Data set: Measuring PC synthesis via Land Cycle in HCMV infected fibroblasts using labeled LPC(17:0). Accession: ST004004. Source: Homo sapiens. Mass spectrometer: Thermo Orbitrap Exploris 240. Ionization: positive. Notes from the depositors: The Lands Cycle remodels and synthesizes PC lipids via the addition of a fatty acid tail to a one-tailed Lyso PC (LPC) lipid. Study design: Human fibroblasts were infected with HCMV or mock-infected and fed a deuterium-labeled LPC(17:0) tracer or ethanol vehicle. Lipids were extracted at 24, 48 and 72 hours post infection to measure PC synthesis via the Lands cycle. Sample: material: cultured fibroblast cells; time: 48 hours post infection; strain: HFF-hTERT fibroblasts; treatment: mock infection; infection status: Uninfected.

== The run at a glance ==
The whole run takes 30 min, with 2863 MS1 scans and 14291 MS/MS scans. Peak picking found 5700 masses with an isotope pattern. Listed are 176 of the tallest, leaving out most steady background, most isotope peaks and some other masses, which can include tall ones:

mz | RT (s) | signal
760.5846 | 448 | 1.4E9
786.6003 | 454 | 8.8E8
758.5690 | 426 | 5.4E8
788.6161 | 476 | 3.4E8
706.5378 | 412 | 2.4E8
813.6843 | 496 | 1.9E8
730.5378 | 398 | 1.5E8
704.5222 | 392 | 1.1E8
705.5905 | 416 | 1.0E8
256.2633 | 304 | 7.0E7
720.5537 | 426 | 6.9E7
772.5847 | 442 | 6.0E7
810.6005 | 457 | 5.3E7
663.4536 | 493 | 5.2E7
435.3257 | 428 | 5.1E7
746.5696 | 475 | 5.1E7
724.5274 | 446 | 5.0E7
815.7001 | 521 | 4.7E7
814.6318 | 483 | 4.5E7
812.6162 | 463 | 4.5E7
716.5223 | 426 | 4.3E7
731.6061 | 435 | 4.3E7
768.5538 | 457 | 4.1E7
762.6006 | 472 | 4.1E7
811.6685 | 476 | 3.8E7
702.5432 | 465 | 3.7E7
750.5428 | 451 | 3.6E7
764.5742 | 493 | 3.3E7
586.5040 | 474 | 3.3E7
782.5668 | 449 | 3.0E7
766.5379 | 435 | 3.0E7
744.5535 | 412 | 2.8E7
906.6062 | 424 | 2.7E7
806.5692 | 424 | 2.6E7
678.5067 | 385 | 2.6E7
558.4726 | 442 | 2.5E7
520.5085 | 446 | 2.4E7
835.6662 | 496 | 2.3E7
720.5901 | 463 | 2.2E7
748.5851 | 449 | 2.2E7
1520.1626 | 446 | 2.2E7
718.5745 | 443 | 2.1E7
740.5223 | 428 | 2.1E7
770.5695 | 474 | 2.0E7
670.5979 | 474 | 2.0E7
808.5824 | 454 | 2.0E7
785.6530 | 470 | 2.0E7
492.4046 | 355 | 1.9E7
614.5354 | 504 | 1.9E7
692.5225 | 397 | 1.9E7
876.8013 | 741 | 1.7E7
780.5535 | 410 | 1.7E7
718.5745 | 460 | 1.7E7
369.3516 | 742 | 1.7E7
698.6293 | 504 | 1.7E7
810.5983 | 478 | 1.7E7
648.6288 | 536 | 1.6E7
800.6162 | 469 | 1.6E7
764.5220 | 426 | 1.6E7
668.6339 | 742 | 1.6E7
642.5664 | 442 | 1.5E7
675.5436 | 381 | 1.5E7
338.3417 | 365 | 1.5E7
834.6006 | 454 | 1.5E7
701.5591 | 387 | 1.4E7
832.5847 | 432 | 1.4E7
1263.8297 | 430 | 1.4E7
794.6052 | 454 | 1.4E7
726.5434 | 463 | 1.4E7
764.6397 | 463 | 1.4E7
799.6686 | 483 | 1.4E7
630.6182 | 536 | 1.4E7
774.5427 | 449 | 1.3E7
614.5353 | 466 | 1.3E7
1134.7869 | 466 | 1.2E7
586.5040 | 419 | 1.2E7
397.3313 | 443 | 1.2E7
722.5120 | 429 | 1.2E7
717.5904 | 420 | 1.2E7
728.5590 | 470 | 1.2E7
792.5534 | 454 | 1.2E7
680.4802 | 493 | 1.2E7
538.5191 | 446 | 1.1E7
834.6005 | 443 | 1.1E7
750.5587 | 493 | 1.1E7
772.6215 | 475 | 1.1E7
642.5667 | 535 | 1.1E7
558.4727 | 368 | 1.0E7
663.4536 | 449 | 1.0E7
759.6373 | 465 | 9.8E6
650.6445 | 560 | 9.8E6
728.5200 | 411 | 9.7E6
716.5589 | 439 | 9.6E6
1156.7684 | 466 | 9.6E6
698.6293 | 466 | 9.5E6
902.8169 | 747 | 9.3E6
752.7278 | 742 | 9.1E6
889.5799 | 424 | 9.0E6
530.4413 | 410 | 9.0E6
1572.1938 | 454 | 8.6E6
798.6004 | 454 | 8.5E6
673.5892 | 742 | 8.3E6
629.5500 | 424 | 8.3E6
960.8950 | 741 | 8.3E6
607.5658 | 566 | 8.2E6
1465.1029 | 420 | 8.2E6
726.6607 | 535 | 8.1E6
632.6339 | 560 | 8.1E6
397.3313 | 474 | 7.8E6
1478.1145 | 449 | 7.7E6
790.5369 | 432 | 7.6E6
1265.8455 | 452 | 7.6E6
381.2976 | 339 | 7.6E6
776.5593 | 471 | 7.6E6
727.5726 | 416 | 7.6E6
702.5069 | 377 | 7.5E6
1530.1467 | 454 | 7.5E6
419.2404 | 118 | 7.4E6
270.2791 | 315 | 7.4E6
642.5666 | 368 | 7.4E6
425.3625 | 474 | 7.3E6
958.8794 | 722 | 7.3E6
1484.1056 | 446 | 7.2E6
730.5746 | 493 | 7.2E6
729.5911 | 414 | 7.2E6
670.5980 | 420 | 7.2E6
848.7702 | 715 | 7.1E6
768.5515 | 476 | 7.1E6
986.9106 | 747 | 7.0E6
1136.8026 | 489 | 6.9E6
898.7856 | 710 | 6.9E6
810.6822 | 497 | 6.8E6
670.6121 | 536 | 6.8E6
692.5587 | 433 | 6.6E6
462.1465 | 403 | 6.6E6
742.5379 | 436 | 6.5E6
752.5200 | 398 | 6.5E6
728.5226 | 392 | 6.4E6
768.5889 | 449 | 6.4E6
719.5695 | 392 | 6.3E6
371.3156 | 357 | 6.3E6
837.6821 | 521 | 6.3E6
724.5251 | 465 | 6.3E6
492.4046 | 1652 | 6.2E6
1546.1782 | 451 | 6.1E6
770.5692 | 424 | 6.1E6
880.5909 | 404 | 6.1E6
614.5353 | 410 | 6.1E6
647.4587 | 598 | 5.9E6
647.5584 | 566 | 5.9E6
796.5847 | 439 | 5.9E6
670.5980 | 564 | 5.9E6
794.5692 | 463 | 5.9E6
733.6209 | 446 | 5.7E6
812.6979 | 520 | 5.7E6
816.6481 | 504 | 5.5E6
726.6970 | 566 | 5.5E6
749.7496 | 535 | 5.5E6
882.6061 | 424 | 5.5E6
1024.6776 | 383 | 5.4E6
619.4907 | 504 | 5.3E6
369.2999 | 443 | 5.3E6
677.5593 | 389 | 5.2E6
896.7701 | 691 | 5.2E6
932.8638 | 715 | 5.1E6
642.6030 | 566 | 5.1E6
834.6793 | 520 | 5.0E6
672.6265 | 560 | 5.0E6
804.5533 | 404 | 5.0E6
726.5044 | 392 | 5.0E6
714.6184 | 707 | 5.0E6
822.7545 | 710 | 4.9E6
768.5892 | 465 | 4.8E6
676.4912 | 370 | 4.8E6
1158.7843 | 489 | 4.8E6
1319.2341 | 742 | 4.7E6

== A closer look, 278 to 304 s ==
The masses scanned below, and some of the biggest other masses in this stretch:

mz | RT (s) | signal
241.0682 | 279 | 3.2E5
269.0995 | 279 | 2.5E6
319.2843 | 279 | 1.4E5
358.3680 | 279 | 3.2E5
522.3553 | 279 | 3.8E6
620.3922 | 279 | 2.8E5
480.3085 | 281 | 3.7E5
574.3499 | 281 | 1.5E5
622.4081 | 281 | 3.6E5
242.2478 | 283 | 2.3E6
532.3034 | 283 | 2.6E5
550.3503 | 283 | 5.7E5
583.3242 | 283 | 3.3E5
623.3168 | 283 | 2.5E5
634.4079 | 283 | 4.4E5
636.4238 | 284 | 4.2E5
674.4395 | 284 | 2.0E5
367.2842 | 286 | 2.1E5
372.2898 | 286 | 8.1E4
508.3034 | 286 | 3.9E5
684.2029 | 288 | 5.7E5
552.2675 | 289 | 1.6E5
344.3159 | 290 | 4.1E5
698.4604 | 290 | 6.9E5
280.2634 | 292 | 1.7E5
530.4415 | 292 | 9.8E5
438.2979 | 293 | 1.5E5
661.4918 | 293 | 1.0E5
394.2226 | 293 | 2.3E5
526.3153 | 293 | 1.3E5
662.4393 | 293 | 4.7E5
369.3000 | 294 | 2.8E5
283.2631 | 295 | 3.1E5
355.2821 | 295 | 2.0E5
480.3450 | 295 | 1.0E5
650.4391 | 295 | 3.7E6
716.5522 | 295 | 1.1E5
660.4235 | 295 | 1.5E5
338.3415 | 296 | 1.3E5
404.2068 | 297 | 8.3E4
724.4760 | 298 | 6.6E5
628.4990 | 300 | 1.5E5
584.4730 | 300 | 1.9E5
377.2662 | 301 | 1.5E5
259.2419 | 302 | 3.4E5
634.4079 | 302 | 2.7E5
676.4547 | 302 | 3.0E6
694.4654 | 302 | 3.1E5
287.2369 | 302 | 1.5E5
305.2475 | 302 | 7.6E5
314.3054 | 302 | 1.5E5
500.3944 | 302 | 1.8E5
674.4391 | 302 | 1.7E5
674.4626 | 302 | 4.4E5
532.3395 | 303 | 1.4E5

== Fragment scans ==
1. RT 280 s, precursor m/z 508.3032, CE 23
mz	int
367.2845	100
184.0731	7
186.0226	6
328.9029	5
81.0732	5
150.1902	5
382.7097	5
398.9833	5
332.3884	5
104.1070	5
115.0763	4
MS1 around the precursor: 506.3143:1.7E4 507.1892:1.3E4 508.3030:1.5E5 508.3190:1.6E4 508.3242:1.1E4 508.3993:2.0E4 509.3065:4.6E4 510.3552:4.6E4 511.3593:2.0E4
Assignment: Composition C24H47NO8P+; not identified further.

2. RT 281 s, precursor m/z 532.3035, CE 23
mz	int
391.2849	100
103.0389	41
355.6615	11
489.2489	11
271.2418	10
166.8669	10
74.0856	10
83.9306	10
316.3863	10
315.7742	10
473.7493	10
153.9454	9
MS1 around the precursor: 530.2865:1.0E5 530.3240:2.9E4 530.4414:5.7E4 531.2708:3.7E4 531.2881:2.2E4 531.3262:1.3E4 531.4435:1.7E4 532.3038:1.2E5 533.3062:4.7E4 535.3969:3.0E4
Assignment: Precursor loses C2H8NO4P to 391.2849. Ion formula probably C26H47NO8P+.

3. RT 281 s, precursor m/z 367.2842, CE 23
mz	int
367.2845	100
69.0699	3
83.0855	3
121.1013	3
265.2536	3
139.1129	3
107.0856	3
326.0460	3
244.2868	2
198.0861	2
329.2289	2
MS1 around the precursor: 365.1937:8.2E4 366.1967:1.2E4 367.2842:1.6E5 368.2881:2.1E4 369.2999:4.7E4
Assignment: Comes out with scan 1, whose fragments include this mass, so it may be a piece broken off in the ion source. Without that clue: Ion formula probably C22H39O4+.

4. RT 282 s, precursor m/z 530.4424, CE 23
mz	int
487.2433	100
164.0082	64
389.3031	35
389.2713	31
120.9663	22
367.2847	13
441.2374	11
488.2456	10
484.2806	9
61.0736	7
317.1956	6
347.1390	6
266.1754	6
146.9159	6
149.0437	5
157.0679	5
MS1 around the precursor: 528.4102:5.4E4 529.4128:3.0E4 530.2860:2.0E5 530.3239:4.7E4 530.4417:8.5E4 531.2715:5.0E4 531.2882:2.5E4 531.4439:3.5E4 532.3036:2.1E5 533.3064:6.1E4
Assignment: Ion formula probably C30H60NO6+. A better scan would help confirm this. Some main peaks are unassigned, so the spectrum may be mixed. The spectrum may be mixed.

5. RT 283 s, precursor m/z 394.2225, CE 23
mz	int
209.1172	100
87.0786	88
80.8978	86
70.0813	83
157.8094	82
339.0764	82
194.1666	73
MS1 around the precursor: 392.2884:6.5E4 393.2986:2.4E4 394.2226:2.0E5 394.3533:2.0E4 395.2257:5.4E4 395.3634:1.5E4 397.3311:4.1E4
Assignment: Ion formula probably C21H32NO6+. A better scan would help confirm this.

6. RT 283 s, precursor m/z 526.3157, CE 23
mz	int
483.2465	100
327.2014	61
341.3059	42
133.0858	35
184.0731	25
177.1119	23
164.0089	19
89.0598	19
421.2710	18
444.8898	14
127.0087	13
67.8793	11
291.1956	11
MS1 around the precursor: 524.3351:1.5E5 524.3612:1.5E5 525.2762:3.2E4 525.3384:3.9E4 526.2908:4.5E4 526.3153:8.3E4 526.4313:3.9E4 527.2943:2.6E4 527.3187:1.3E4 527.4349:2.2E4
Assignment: Ion formula probably C24H49NO9P+. The spectrum may be mixed.

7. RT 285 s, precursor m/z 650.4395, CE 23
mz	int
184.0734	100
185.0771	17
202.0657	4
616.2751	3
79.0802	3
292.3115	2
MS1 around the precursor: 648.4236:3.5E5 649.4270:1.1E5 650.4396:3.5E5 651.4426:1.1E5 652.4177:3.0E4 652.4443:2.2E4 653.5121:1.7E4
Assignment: Tentatively the lipid PC 25:1;O (C33H64NO9P, [M+H]+).

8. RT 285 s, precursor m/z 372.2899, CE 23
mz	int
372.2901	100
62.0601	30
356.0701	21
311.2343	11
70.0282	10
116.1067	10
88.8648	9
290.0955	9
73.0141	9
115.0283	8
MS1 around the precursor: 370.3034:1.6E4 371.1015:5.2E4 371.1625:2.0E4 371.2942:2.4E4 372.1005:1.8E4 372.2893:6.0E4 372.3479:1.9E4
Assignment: Assigned ions: 116.1067 C6H14NO+, 70.0282 C3H4NO+, 62.0601 C2H8NO+. Lipid: NAE 22:6 (C24H37NO2, [M+H]+).

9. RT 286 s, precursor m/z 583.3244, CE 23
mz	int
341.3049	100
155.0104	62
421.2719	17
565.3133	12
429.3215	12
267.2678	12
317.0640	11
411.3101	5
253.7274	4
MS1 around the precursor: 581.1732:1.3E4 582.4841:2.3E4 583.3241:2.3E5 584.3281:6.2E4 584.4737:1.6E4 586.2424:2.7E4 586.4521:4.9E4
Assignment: Precursor loses H2O to 565.3133, C6H10O5 to 421.2719. Likely the lipid LPI 18:0 (C27H53O12P, [M+H-H2O]+).

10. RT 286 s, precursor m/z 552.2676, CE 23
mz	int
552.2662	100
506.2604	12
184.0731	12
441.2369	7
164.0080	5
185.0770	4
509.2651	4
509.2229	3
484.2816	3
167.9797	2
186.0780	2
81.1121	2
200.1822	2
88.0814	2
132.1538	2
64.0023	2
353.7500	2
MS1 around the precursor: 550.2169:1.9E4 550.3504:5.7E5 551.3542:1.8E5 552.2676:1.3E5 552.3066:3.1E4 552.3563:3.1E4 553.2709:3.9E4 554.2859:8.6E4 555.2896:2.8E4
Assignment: Ion formula probably C26H44NNaO8P+. A better scan would help confirm this.

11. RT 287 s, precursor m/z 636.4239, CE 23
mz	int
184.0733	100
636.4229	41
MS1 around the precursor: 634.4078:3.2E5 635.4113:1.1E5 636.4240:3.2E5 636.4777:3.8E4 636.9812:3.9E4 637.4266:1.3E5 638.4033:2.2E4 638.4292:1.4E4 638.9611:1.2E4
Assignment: Ion formula probably C32H63NO9P+. A better scan would help confirm this.

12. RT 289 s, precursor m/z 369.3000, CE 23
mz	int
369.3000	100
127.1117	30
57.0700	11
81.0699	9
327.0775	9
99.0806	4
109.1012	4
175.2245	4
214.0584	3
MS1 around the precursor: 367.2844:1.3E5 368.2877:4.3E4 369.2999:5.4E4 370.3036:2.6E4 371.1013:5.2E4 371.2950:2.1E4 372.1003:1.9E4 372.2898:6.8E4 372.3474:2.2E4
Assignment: Composition C22H41O4+; not identified further. May be an in-source fragment.

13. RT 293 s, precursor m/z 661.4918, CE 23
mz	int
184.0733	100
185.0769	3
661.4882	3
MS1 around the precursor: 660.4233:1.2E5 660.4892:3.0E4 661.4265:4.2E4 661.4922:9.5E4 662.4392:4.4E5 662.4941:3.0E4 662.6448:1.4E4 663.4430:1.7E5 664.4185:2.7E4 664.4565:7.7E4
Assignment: Ion formula probably C35H70N2O7P+. A better scan would help confirm this.

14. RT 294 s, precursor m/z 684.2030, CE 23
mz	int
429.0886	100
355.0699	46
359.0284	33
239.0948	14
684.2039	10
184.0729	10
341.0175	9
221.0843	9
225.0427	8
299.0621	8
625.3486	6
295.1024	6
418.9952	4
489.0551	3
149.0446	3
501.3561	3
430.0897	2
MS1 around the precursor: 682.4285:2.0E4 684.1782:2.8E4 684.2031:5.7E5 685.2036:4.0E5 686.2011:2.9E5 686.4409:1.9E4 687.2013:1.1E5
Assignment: Likely siloxane background ion.

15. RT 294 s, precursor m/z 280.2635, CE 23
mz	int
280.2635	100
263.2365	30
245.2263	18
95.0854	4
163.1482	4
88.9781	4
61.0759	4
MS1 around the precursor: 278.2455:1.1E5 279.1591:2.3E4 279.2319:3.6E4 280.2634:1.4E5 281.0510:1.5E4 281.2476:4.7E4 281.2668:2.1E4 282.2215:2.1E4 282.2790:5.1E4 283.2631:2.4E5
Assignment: Precursor loses NH3 to 263.2365, H2O + NH3 to 245.2263. Composition C18H34NO+; not identified further. A better scan would help confirm this.

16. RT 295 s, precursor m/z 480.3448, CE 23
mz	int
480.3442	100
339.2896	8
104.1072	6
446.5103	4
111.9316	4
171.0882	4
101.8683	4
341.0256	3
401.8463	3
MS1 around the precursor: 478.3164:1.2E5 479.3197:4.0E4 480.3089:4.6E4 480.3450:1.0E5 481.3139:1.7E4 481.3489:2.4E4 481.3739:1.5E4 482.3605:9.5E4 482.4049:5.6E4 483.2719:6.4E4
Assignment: Assigned ions: 339.2896 C21H39O3+, 104.1072 C5H14NO+. Tentatively the lipid LPC O-16:1 (C24H50NO6P, [M+H]+).

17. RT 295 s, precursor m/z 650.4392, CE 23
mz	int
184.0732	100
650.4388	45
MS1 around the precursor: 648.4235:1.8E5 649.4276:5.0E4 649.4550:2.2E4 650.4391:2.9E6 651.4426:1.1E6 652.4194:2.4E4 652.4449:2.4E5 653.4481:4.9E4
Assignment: Ion C33H65NO9P+, likely [M+H]+ of C33H64NO9P; structure open. Likely class: Glycerophospholipids. A better scan would help confirm this.

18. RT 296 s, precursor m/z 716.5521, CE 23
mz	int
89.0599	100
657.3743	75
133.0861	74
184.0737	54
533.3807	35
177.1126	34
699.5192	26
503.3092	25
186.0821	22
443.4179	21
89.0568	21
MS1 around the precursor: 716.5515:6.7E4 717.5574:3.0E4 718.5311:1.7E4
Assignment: Formula: undetermined. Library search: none.

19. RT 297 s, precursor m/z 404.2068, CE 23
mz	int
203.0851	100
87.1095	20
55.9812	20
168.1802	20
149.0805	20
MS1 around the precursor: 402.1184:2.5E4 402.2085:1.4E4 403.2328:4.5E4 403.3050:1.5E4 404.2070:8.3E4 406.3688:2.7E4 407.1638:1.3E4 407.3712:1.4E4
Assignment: Ion formula probably C22H30NO6+.

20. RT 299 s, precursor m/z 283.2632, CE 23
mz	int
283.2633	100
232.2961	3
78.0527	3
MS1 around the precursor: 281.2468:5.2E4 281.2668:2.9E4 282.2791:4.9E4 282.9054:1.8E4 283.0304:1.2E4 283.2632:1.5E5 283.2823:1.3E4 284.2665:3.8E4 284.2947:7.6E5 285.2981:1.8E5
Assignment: Composition C18H35O2+; not identified further. May be an in-source fragment.

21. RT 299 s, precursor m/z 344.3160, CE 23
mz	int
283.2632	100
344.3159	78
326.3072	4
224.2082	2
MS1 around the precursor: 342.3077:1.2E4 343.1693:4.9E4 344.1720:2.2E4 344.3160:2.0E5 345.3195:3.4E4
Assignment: Composition C20H42NO3+; not identified further.

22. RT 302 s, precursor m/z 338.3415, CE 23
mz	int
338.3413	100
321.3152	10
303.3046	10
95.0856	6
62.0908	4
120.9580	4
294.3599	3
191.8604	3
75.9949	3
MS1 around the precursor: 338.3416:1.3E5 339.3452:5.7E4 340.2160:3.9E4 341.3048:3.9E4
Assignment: Assigned product ions: 321.3152 C22H41O+, 303.3046 C22H39+. Composition C22H44NO+; not identified further.

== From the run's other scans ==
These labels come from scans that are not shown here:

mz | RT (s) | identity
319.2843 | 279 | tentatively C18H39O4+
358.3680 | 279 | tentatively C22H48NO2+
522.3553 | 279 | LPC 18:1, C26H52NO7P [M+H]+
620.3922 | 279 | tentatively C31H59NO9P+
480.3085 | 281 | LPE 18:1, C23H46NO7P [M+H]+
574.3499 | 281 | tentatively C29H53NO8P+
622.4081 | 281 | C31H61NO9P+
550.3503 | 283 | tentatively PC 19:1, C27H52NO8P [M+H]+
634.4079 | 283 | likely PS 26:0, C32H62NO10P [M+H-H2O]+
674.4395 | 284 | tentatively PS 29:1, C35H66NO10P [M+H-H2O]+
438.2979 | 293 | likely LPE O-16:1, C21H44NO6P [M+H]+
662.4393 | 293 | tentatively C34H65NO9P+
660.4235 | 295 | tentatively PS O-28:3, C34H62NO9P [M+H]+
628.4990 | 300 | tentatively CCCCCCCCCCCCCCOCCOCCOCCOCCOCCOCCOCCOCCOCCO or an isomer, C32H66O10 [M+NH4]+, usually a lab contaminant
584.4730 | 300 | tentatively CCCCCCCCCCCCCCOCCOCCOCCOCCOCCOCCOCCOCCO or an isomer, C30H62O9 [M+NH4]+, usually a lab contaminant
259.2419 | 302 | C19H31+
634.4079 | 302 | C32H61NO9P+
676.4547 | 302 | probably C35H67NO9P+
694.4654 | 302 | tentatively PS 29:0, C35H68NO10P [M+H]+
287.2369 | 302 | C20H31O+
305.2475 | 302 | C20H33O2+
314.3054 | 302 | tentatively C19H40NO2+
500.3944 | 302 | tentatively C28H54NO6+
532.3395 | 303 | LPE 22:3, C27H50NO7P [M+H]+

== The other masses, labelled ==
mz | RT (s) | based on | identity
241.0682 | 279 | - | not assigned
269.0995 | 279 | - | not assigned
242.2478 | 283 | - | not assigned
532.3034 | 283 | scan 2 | tentatively C26H47NO8P+
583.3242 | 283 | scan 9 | likely LPI 18:0, C27H53O12P [M+H-H2O]+
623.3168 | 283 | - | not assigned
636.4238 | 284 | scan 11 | tentatively C32H63NO9P+
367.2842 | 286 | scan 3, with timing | C22H39O4+, probably an in-source fragment of the molecule that gives 508.3034 (C24H47NO8P+)
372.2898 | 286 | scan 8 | NAE 22:6, C24H37NO2 [M+H]+
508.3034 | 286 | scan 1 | C24H47NO8P+
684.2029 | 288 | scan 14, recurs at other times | probably a siloxane background ion (perhaps background, or a peak's tail)
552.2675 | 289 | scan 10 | tentatively C26H44NNaO8P+
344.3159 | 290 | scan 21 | C20H42NO3+
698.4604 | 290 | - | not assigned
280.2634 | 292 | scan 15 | probably C18H34NO+
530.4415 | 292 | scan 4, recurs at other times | tentatively C30H60NO6+ (the spectrum may be mixed) (perhaps background, or a peak's tail)
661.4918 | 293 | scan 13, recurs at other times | tentatively C35H70N2O7P+ (perhaps background, or a peak's tail)
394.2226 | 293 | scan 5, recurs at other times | tentatively C21H32NO6+ (perhaps background, or a peak's tail)
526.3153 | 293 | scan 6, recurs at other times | tentatively C24H49NO9P+ (the spectrum may be mixed) (perhaps background, or a peak's tail)
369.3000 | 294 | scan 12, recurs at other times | C22H41O4+ (perhaps background, or a peak's tail)
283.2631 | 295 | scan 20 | probably C18H35O2+
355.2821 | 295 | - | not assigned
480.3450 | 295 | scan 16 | tentatively LPC O-16:1, C24H50NO6P [M+H]+
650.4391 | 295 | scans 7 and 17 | tentatively PC 25:1;O, C33H64NO9P [M+H]+
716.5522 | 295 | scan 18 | not assigned
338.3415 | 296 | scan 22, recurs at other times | C22H44NO+ (perhaps background, or a peak's tail)
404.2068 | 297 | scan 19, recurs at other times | tentatively C22H30NO6+ (perhaps background, or a peak's tail)
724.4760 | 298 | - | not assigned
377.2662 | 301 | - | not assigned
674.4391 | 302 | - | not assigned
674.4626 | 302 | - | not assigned